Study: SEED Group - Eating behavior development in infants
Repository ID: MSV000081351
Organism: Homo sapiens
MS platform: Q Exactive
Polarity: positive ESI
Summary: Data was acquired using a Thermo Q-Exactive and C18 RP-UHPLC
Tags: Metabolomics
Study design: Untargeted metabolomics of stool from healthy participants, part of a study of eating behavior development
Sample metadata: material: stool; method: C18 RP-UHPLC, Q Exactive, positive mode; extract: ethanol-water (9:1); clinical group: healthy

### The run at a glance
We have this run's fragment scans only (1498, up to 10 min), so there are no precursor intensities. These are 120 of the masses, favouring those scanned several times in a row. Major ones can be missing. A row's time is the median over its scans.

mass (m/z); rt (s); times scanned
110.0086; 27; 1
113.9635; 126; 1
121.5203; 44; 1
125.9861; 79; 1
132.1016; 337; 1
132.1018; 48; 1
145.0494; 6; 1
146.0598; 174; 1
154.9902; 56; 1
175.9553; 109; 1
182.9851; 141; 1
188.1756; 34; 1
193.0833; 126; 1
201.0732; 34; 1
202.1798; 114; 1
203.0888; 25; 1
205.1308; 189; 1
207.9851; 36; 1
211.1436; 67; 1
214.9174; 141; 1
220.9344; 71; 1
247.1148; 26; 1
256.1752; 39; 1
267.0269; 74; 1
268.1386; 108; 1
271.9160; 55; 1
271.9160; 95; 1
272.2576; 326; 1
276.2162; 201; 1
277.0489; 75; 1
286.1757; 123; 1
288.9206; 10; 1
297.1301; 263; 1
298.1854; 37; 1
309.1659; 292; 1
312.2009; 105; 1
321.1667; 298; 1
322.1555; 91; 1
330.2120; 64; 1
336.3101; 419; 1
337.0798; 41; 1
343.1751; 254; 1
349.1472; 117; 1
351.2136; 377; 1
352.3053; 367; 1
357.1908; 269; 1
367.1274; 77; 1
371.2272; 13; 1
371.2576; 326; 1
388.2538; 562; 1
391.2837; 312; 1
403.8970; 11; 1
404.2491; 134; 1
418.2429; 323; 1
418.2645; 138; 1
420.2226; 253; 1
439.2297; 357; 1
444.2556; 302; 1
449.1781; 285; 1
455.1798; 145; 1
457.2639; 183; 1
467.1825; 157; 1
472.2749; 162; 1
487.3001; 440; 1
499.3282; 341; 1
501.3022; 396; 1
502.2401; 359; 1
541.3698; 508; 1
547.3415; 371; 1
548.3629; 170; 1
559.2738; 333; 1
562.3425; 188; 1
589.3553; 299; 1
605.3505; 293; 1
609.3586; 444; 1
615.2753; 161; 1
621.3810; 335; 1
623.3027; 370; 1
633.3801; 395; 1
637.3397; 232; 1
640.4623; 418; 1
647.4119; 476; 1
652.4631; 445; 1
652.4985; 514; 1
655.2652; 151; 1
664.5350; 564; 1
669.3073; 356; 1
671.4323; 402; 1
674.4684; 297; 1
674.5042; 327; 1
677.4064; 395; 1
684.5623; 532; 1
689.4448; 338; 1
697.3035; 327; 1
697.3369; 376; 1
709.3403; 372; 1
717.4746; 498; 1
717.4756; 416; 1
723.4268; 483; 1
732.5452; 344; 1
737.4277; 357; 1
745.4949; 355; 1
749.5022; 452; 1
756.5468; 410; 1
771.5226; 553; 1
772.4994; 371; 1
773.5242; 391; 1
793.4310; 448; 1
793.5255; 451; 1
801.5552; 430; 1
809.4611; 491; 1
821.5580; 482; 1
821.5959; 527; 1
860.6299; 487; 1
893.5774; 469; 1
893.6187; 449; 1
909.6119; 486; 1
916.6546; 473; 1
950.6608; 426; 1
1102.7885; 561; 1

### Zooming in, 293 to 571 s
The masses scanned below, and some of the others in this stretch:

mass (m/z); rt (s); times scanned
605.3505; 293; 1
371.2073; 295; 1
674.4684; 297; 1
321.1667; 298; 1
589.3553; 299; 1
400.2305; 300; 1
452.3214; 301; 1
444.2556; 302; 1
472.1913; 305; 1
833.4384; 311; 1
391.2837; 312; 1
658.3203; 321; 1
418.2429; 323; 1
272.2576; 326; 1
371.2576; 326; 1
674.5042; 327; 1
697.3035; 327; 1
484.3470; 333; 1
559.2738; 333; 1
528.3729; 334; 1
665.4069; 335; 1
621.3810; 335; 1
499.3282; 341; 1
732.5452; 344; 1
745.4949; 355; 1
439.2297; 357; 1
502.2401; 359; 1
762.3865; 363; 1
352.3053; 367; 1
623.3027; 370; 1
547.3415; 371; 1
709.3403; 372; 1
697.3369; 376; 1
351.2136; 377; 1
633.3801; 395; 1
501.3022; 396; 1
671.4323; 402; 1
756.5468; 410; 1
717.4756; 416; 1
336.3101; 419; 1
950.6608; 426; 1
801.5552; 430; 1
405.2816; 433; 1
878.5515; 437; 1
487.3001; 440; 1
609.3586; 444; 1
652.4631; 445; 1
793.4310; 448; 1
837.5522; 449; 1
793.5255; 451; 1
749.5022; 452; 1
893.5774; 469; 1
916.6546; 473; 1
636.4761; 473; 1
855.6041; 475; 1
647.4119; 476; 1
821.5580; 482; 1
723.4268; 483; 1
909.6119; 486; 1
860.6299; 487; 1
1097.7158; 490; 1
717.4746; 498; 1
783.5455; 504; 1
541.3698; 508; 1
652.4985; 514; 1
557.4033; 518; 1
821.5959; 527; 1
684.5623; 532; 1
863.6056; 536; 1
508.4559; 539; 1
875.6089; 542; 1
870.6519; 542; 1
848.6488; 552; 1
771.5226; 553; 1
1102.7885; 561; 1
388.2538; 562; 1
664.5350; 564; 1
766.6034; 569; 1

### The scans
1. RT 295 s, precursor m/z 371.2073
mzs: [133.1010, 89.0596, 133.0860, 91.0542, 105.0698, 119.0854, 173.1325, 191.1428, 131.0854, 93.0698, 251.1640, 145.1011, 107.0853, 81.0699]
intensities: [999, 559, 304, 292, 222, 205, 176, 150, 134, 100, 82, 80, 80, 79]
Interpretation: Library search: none. Tentative formulas, best first: C19H31O7+, score 0.29. Fragments with one fitting formula: 173.1325 C13H17+, 145.1011 C11H13+, 131.0854 C10H11+, 119.0854 C9H11+, 107.0853 C8H11+, 105.0698 C8H9+, 93.0698 C7H9+, 91.0542 C7H7+, 89.0596 C4H9O2+, 81.0699 C6H9+.

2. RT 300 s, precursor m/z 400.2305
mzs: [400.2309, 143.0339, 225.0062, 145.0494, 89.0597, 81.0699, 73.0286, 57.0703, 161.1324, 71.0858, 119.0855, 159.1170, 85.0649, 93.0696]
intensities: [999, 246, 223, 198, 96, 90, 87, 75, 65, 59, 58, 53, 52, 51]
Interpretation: Ion C20H34NO7+, likely [M+NH4]+ of C20H30O7; structure open. A better scan would help confirm this. Estimated probability 0.76.
Annotated peaks:
  400.2309 = C20H34NO7+ (precursor)
  161.1324 = C12H17+
  159.1170 = C12H15+
  145.0494 = C6H9O4+
  143.0339 = C6H7O4+
  119.0855 = C9H11+
  93.0696 = C7H9+
  89.0597 = C4H9O2+
  85.0649 = C5H9O+
  81.0699 = C6H9+
  73.0286 = C3H5O2+
  71.0858 = C5H11+
  57.0703 = C4H9+

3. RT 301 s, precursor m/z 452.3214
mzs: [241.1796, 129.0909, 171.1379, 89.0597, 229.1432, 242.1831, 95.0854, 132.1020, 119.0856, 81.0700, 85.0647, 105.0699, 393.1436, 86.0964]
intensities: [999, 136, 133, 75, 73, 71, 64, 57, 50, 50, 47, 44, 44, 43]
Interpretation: Ion C22H46NO8+, likely [M+NH4]+ of C22H42O8; structure open. Estimated probability 0.73.
Annotated peaks:
  241.1796 = C14H25O3+
  229.1432 = C12H21O4+
  171.1379 = C10H19O2+
  129.0909 = C7H13O2+
  119.0856 = C9H11+
  105.0699 = C8H9+
  95.0854 = C7H11+
  89.0597 = C4H9O2+
  85.0647 = C5H9O+
  81.0700 = C6H9+

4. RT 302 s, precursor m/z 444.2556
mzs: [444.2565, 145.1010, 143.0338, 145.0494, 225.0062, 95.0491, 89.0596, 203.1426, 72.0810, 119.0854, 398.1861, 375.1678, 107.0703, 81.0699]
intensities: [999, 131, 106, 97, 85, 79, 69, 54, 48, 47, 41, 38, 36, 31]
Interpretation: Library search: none. Tentative formulas, best first: C20H39NNaO8+, score 0.09. Fragments with one fitting formula: 145.1010 C11H13+, 119.0854 C9H11+, 107.0703 C4H11O3+, 89.0596 C4H9O2+, 81.0699 C6H9+, 72.0810 C4H10N+.

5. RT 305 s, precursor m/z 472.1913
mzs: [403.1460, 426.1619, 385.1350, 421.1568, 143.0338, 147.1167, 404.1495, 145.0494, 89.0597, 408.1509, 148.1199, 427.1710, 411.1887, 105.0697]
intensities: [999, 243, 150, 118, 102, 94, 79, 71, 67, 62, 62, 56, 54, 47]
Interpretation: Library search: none. Tentative formulas, best first: C20H30N3O10+, score 0.21. Fragments with one fitting formula: 147.1167 C11H15+, 89.0597 C4H9O2+.

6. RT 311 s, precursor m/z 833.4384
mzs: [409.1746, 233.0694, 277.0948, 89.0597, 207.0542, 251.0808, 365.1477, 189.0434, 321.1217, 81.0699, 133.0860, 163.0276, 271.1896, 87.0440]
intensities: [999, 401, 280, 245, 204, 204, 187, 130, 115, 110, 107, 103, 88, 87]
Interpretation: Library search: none. No formula scored well. Fragments with one fitting formula: 89.0597 C4H9O2+, 87.0440 C4H7O2+, 81.0699 C6H9+.

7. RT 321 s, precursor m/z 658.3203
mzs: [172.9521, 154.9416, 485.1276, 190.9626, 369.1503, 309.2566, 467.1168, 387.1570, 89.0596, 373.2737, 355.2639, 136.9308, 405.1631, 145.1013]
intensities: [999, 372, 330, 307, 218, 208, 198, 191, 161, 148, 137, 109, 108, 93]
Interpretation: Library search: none. No formula scored well. Fragments with one fitting formula: 145.1013 C11H13+, 89.0596 C4H9O2+.

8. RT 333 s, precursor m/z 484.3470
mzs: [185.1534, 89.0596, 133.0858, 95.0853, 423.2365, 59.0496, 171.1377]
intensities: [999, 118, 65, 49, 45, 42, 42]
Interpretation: Tentatively CCCCCCCCC(=O)OCCOCCOCCOCCOCCOCCOCCO (C23H46O9, [M+NH4]+). Estimated probability 0.62. Class: Fatty Acyls.
Structure candidates for C23H46O9 [M+NH4]+, most likely first:
  CCCCCCCCC(=O)OCCOCCOCCOCCOCCOCCOCCO (62%)
  something else (38%)
Annotated peaks:
  185.1534 = C11H21O2+
  171.1377 = C10H19O2+
  95.0853 = C7H11+
  89.0596 = C4H9O2+
  59.0496 = C3H7O+

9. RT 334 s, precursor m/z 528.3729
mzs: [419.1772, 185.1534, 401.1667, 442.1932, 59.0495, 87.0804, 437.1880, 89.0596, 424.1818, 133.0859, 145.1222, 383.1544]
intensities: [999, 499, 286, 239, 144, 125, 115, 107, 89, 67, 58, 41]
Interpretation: Tentative composition C25H54NO10+. The call may need more than this one scan. Much of the strong signal is not assigned to this ion.

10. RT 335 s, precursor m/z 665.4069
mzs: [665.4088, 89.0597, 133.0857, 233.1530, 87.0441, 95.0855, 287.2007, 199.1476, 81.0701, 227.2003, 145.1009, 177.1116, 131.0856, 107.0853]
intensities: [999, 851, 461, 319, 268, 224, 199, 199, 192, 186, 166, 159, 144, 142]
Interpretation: Ion C31H62NaO13+, likely [M+Na]+ of C31H62O13; structure open. Another ion of the same compound would help confirm this. Estimated probability 0.74.
Annotated peaks:
  665.4088 = C31H62NaO13+ (precursor)
  287.2007 = C19H27O2+
  233.1530 = C15H21O2+
  227.2003 = C14H27O2+
  199.1476 = C15H19+
  177.1116 = C8H17O4+
  145.1009 = C11H13+
  131.0856 = C10H11+
  107.0853 = C8H11+
  95.0855 = C7H11+
  89.0597 = C4H9O2+
  87.0441 = C4H7O2+
  81.0701 = C6H9+

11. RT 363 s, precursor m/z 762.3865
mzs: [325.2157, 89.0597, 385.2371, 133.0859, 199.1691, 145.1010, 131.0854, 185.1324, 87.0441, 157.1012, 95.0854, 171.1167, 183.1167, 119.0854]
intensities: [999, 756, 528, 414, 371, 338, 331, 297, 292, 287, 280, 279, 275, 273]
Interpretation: Tentative composition C36H60NO16+. Estimated probability 0.81.
Annotated peaks:
  385.2371 = C24H33O4+
  325.2157 = C22H29O2+
  199.1691 = C12H23O2+
  185.1324 = C14H17+
  183.1167 = C14H15+
  171.1167 = C13H15+
  157.1012 = C12H13+
  145.1010 = C11H13+
  131.0854 = C10H11+
  119.0854 = C9H11+
  95.0854 = C7H11+
  89.0597 = C4H9O2+
  87.0441 = C4H7O2+

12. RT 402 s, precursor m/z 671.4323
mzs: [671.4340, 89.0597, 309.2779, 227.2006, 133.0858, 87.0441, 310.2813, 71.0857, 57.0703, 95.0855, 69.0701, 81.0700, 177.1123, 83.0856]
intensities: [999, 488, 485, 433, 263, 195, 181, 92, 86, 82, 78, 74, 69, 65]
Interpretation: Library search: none. Tentative formulas, best first: C31H63N2O13+, score 0.09. Fragments with one fitting formula: 95.0855 C7H11+, 89.0597 C4H9O2+, 87.0441 C4H7O2+, 83.0856 C6H11+, 81.0700 C6H9+, 71.0857 C5H11+, 69.0701 C5H9+, 57.0703 C4H9+.

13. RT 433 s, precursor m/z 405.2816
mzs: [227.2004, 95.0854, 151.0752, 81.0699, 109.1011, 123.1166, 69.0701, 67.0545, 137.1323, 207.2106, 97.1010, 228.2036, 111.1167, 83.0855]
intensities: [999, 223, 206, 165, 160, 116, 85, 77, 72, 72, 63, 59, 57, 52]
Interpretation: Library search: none. Tentative formulas, best first: C25H41O2S+, score 0.81. If C25H41O2S+: fragment formulas: 227.2004 C14H27O2+, 207.2106 C15H27+, 151.0752 C9H11O2+, 137.1323 C10H17+, 123.1166 C9H15+, 111.1167 C8H15+, 109.1011 C8H13+, 97.1010 C7H13+, 95.0854 C7H11+, 83.0855 C6H11+, 81.0699 C6H9+, 69.0701 C5H9+, 67.0545 C5H7+.

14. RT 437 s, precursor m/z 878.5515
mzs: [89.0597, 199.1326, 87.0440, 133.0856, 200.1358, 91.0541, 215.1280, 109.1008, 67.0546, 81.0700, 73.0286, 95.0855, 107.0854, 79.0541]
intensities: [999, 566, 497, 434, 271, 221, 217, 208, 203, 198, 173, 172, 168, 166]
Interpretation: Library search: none. No formula scored well. Fragments with one fitting formula: 109.1008 C8H13+, 107.0854 C8H11+, 95.0855 C7H11+, 91.0541 C7H7+, 89.0597 C4H9O2+, 87.0440 C4H7O2+, 81.0700 C6H9+, 79.0541 C6H7+, 73.0286 C3H5O2+, 67.0546 C5H7+.

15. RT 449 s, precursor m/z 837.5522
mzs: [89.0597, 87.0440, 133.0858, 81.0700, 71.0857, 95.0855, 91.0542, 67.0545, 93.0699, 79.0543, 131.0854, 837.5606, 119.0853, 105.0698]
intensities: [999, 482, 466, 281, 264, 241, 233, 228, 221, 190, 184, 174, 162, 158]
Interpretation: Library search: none. No formula scored well. Fragments with one fitting formula: 131.0854 C10H11+, 119.0853 C9H11+, 105.0698 C8H9+, 95.0855 C7H11+, 93.0699 C7H9+, 91.0542 C7H7+, 89.0597 C4H9O2+, 87.0440 C4H7O2+, 81.0700 C6H9+, 79.0543 C6H7+, 71.0857 C5H11+, 67.0545 C5H7+.

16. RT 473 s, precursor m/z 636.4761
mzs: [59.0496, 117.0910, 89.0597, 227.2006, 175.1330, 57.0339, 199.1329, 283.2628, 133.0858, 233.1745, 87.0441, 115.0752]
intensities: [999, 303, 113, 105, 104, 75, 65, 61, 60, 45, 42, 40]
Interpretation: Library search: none. No formula scored well. Fragments with one fitting formula: 89.0597 C4H9O2+, 59.0496 C3H7O+, 57.0339 C3H5O+.

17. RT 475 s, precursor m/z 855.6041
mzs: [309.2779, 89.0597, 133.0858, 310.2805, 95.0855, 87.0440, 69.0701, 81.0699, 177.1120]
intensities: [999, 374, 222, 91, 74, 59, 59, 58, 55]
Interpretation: Tentative composition C44H87O15+. Estimated probability 0.61.
Structure candidates for C44H86O15 [M+H]+, most likely first:
  CCCCCCCCC=CCCCCCCCC(=O)OCCOCCOCCOCCOCCOCCOCCOCCOCCOCCOCCOCCOCCO (in silico) (19%)
  something else (81%)
Annotated peaks:
  309.2779 = C20H37O2+
  177.1120 = C8H17O4+
  95.0855 = C7H11+
  89.0597 = C4H9O2+
  87.0440 = C4H7O2+
  81.0699 = C6H9+
  69.0701 = C5H9+

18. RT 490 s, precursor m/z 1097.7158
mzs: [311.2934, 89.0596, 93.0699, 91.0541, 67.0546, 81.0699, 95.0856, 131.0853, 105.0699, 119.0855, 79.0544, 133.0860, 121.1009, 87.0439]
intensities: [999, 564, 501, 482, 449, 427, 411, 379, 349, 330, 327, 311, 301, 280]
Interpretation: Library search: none. No formula scored well. Fragments with one fitting formula: 131.0853 C10H11+, 121.1009 C9H13+, 119.0855 C9H11+, 105.0699 C8H9+, 95.0856 C7H11+, 93.0699 C7H9+, 91.0541 C7H7+, 89.0596 C4H9O2+, 87.0439 C4H7O2+, 81.0699 C6H9+, 79.0544 C6H7+, 67.0546 C5H7+.

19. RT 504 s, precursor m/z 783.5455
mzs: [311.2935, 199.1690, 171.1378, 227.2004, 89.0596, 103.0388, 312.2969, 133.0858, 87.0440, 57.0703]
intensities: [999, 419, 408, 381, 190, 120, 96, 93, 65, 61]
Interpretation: Tentatively CCCCCCCCCCCCCCCCCC(=O)OCCOCCOCCOCCOCCOCCOCCOCCOCCOCCOCC(=O)O or a related isomer (C40H78O14, [M+H]+). Estimated probability 0.57.
Annotated peaks:
  311.2935 = C20H39O2+
  227.2004 = C14H27O2+
  199.1690 = C12H23O2+
  171.1378 = C10H19O2+
  103.0388 = C4H7O3+
  89.0596 = C4H9O2+
  87.0440 = C4H7O2+
  57.0703 = C4H9+

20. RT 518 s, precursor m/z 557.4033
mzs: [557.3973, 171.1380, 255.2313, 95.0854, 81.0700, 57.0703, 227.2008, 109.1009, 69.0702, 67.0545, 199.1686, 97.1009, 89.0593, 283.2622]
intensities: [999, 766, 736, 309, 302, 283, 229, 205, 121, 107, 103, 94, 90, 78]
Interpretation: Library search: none. Tentative formulas, best first: C31H57O8+, score 0.78. Top candidate: [M+H]+ of C31H56O8. If C31H57O8+: peaks explained: 283.2622 C18H35O2+, 255.2313 C16H31O2+, 227.2008 C14H27O2+, 199.1686 C12H23O2+, 171.1380 C10H19O2+, 109.1009 C8H13+, 97.1009 C7H13+, 95.0854 C7H11+, 81.0700 C6H9+, 69.0702 C5H9+, 67.0545 C5H7+, 57.0703 C4H9+.

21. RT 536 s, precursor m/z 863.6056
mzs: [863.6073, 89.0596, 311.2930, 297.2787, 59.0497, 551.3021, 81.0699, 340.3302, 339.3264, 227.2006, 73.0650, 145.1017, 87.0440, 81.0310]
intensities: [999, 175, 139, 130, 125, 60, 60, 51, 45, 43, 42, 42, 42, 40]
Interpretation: Ion C44H88NaO14+, likely [M+Na]+ of C44H88O14; structure open. Another ion of the same compound would help confirm this. Estimated probability 0.75.
Annotated peaks:
  863.6073 = C44H88NaO14+ (precursor)
  551.3021 = C24H48NaO12+
  339.3264 = C22H43O2+
  311.2930 = C20H39O2+
  297.2787 = C19H37O2+
  227.2006 = C14H27O2+
  145.1017 = C11H13+
  89.0596 = C4H9O2+
  87.0440 = C4H7O2+
  81.0699 = C6H9+
  81.0310 = C3H6NaO+
  73.0650 = C4H9O+
  59.0497 = C3H7O+

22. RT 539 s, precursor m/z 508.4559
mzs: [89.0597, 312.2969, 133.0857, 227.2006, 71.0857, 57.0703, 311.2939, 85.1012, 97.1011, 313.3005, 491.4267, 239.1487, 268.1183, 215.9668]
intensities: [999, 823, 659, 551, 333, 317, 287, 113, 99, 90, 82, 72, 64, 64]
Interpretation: Tentatively 2-[2-[2-[2-(2-octadecoxyethoxy)ethoxy]ethoxy]ethoxy]ethanol, CCCCCCCCCCCCCCCCCCOCCOCCOCCOCCOCCO or a related isomer (C28H58O6, [M+NH4]+). Estimated probability 0.51.
Structure candidates for C28H58O6 [M+NH4]+, most likely first:
  2-[2-[2-[2-(2-octadecoxyethoxy)ethoxy]ethoxy]ethoxy]ethanol, CCCCCCCCCCCCCCCCCCOCCOCCOCCOCCOCCO (35%)
  something else (65%)
Annotated peaks:
  239.1487 = C10H23O6+
  227.2006 = C14H27O2+
  97.1011 = C7H13+
  85.1012 = C6H13+
  71.0857 = C5H11+
  57.0703 = C4H9+

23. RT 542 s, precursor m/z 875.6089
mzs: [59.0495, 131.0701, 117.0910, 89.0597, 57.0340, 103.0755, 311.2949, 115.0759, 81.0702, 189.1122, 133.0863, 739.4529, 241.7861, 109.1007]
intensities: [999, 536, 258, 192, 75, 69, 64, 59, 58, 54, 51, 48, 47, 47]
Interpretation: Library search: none. No formula scored well. Fragments with one fitting formula: 117.0910 C6H13O2+, 115.0759 C6H11O2+, 103.0755 C5H11O2+, 89.0597 C4H9O2+, 81.0702 C6H9+, 59.0495 C3H7O+, 57.0340 C3H5O+.

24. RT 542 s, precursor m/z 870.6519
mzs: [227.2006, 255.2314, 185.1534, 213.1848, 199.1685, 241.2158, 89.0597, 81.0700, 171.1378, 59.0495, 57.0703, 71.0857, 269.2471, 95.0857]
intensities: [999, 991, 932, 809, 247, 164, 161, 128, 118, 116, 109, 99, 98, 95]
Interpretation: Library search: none. No formula scored well. Fragments with one fitting formula: 95.0857 C7H11+, 89.0597 C4H9O2+, 81.0700 C6H9+, 71.0857 C5H11+, 59.0495 C3H7O+, 57.0703 C4H9+.

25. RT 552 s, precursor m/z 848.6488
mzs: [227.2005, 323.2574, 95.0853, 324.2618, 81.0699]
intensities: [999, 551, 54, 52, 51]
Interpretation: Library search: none. No formula scored well. Fragments with one fitting formula: 95.0853 C7H11+, 81.0699 C6H9+.

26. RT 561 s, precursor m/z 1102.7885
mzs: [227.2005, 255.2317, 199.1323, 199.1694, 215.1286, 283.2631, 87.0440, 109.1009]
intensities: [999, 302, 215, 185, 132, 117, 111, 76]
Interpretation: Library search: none. No formula scored well. Fragments with one fitting formula: 109.1009 C8H13+, 87.0440 C4H7O2+.

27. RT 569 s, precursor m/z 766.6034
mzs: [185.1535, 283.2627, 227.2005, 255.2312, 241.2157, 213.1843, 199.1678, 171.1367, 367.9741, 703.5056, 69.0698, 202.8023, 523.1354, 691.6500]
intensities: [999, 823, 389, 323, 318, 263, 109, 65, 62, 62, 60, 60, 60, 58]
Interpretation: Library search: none. No formula scored well. Fragments with one fitting formula: 69.0698 C5H9+.

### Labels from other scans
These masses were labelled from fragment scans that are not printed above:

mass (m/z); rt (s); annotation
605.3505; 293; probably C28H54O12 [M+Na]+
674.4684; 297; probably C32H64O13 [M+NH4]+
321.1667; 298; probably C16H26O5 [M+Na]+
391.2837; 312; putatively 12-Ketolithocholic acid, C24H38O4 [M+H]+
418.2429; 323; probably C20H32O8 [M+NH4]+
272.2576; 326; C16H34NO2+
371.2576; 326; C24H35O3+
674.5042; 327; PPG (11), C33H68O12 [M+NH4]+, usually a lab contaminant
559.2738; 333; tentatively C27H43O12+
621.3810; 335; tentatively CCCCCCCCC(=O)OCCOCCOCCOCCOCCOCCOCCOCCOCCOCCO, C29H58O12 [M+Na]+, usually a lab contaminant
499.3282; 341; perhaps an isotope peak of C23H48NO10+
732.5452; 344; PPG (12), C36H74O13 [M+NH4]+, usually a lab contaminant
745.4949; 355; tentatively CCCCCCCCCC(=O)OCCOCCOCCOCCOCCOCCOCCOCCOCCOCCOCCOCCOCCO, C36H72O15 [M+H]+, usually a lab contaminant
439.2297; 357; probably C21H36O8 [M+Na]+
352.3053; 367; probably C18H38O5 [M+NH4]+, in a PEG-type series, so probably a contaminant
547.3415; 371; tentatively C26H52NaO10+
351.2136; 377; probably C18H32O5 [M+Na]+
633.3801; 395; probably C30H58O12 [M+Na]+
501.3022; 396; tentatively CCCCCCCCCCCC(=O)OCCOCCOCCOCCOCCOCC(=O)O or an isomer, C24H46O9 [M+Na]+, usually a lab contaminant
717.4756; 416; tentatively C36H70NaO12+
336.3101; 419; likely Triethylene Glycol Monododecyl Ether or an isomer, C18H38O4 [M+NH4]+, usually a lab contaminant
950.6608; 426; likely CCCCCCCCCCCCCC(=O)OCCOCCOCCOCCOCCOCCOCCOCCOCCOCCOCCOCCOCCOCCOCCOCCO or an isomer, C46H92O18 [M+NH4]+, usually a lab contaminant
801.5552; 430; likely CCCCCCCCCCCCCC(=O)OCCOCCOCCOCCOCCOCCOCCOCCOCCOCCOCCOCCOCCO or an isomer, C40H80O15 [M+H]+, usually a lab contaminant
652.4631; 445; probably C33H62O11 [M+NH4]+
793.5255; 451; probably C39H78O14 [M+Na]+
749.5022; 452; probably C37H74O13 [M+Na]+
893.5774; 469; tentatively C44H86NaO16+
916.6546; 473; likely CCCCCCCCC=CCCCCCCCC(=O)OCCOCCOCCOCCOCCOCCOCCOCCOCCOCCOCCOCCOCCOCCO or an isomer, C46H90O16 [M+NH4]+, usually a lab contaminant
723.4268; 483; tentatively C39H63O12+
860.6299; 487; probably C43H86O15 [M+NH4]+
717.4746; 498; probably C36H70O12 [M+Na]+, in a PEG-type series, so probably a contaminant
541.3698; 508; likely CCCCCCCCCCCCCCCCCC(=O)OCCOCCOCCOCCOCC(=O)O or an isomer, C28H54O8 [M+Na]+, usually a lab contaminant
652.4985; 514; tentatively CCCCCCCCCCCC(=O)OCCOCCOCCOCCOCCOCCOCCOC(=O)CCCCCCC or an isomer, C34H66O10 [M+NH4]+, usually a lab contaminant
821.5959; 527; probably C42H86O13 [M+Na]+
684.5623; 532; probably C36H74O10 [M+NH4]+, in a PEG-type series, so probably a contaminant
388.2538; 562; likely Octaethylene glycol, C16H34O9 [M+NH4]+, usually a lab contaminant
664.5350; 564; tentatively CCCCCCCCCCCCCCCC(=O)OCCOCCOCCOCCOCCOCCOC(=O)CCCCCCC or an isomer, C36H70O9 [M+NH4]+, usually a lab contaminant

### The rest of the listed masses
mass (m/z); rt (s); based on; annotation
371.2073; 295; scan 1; unlabelled
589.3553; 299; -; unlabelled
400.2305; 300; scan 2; probably C20H30O7 [M+NH4]+
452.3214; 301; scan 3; probably C22H42O8 [M+NH4]+
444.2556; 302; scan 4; unlabelled
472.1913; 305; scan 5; unlabelled
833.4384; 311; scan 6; unlabelled
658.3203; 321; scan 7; unlabelled
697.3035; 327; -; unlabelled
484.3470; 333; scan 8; tentatively CCCCCCCCC(=O)OCCOCCOCCOCCOCCOCCOCCO, C23H46O9 [M+NH4]+, usually a lab contaminant
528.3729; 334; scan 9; tentatively C25H54NO10+ (the spectrum may be mixed)
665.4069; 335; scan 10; probably C31H62O13 [M+Na]+
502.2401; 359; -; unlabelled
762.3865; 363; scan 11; tentatively C36H60NO16+
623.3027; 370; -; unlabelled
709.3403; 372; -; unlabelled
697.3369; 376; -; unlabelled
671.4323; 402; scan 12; unlabelled
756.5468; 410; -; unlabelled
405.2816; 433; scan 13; unlabelled
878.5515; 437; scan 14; unlabelled
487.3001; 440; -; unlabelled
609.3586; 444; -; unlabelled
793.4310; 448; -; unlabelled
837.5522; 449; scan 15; unlabelled
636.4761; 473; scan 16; unlabelled
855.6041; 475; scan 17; tentatively C44H87O15+
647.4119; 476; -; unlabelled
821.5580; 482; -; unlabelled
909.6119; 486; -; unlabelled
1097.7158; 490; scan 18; unlabelled
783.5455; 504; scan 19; tentatively CCCCCCCCCCCCCCCCCC(=O)OCCOCCOCCOCCOCCOCCOCCOCCOCCOCCOCC(=O)O or an isomer, C40H78O14 [M+H]+, usually a lab contaminant
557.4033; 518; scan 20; unlabelled
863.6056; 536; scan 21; probably C44H88O14 [M+Na]+
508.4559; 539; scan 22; tentatively 2-[2-[2-[2-(2-octadecoxyethoxy)ethoxy]ethoxy]ethoxy]ethanol or an isomer, C28H58O6 [M+NH4]+, usually a lab contaminant
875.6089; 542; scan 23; unlabelled
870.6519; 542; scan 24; unlabelled
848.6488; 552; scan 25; unlabelled
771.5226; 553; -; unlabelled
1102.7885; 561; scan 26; unlabelled
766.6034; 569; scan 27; unlabelled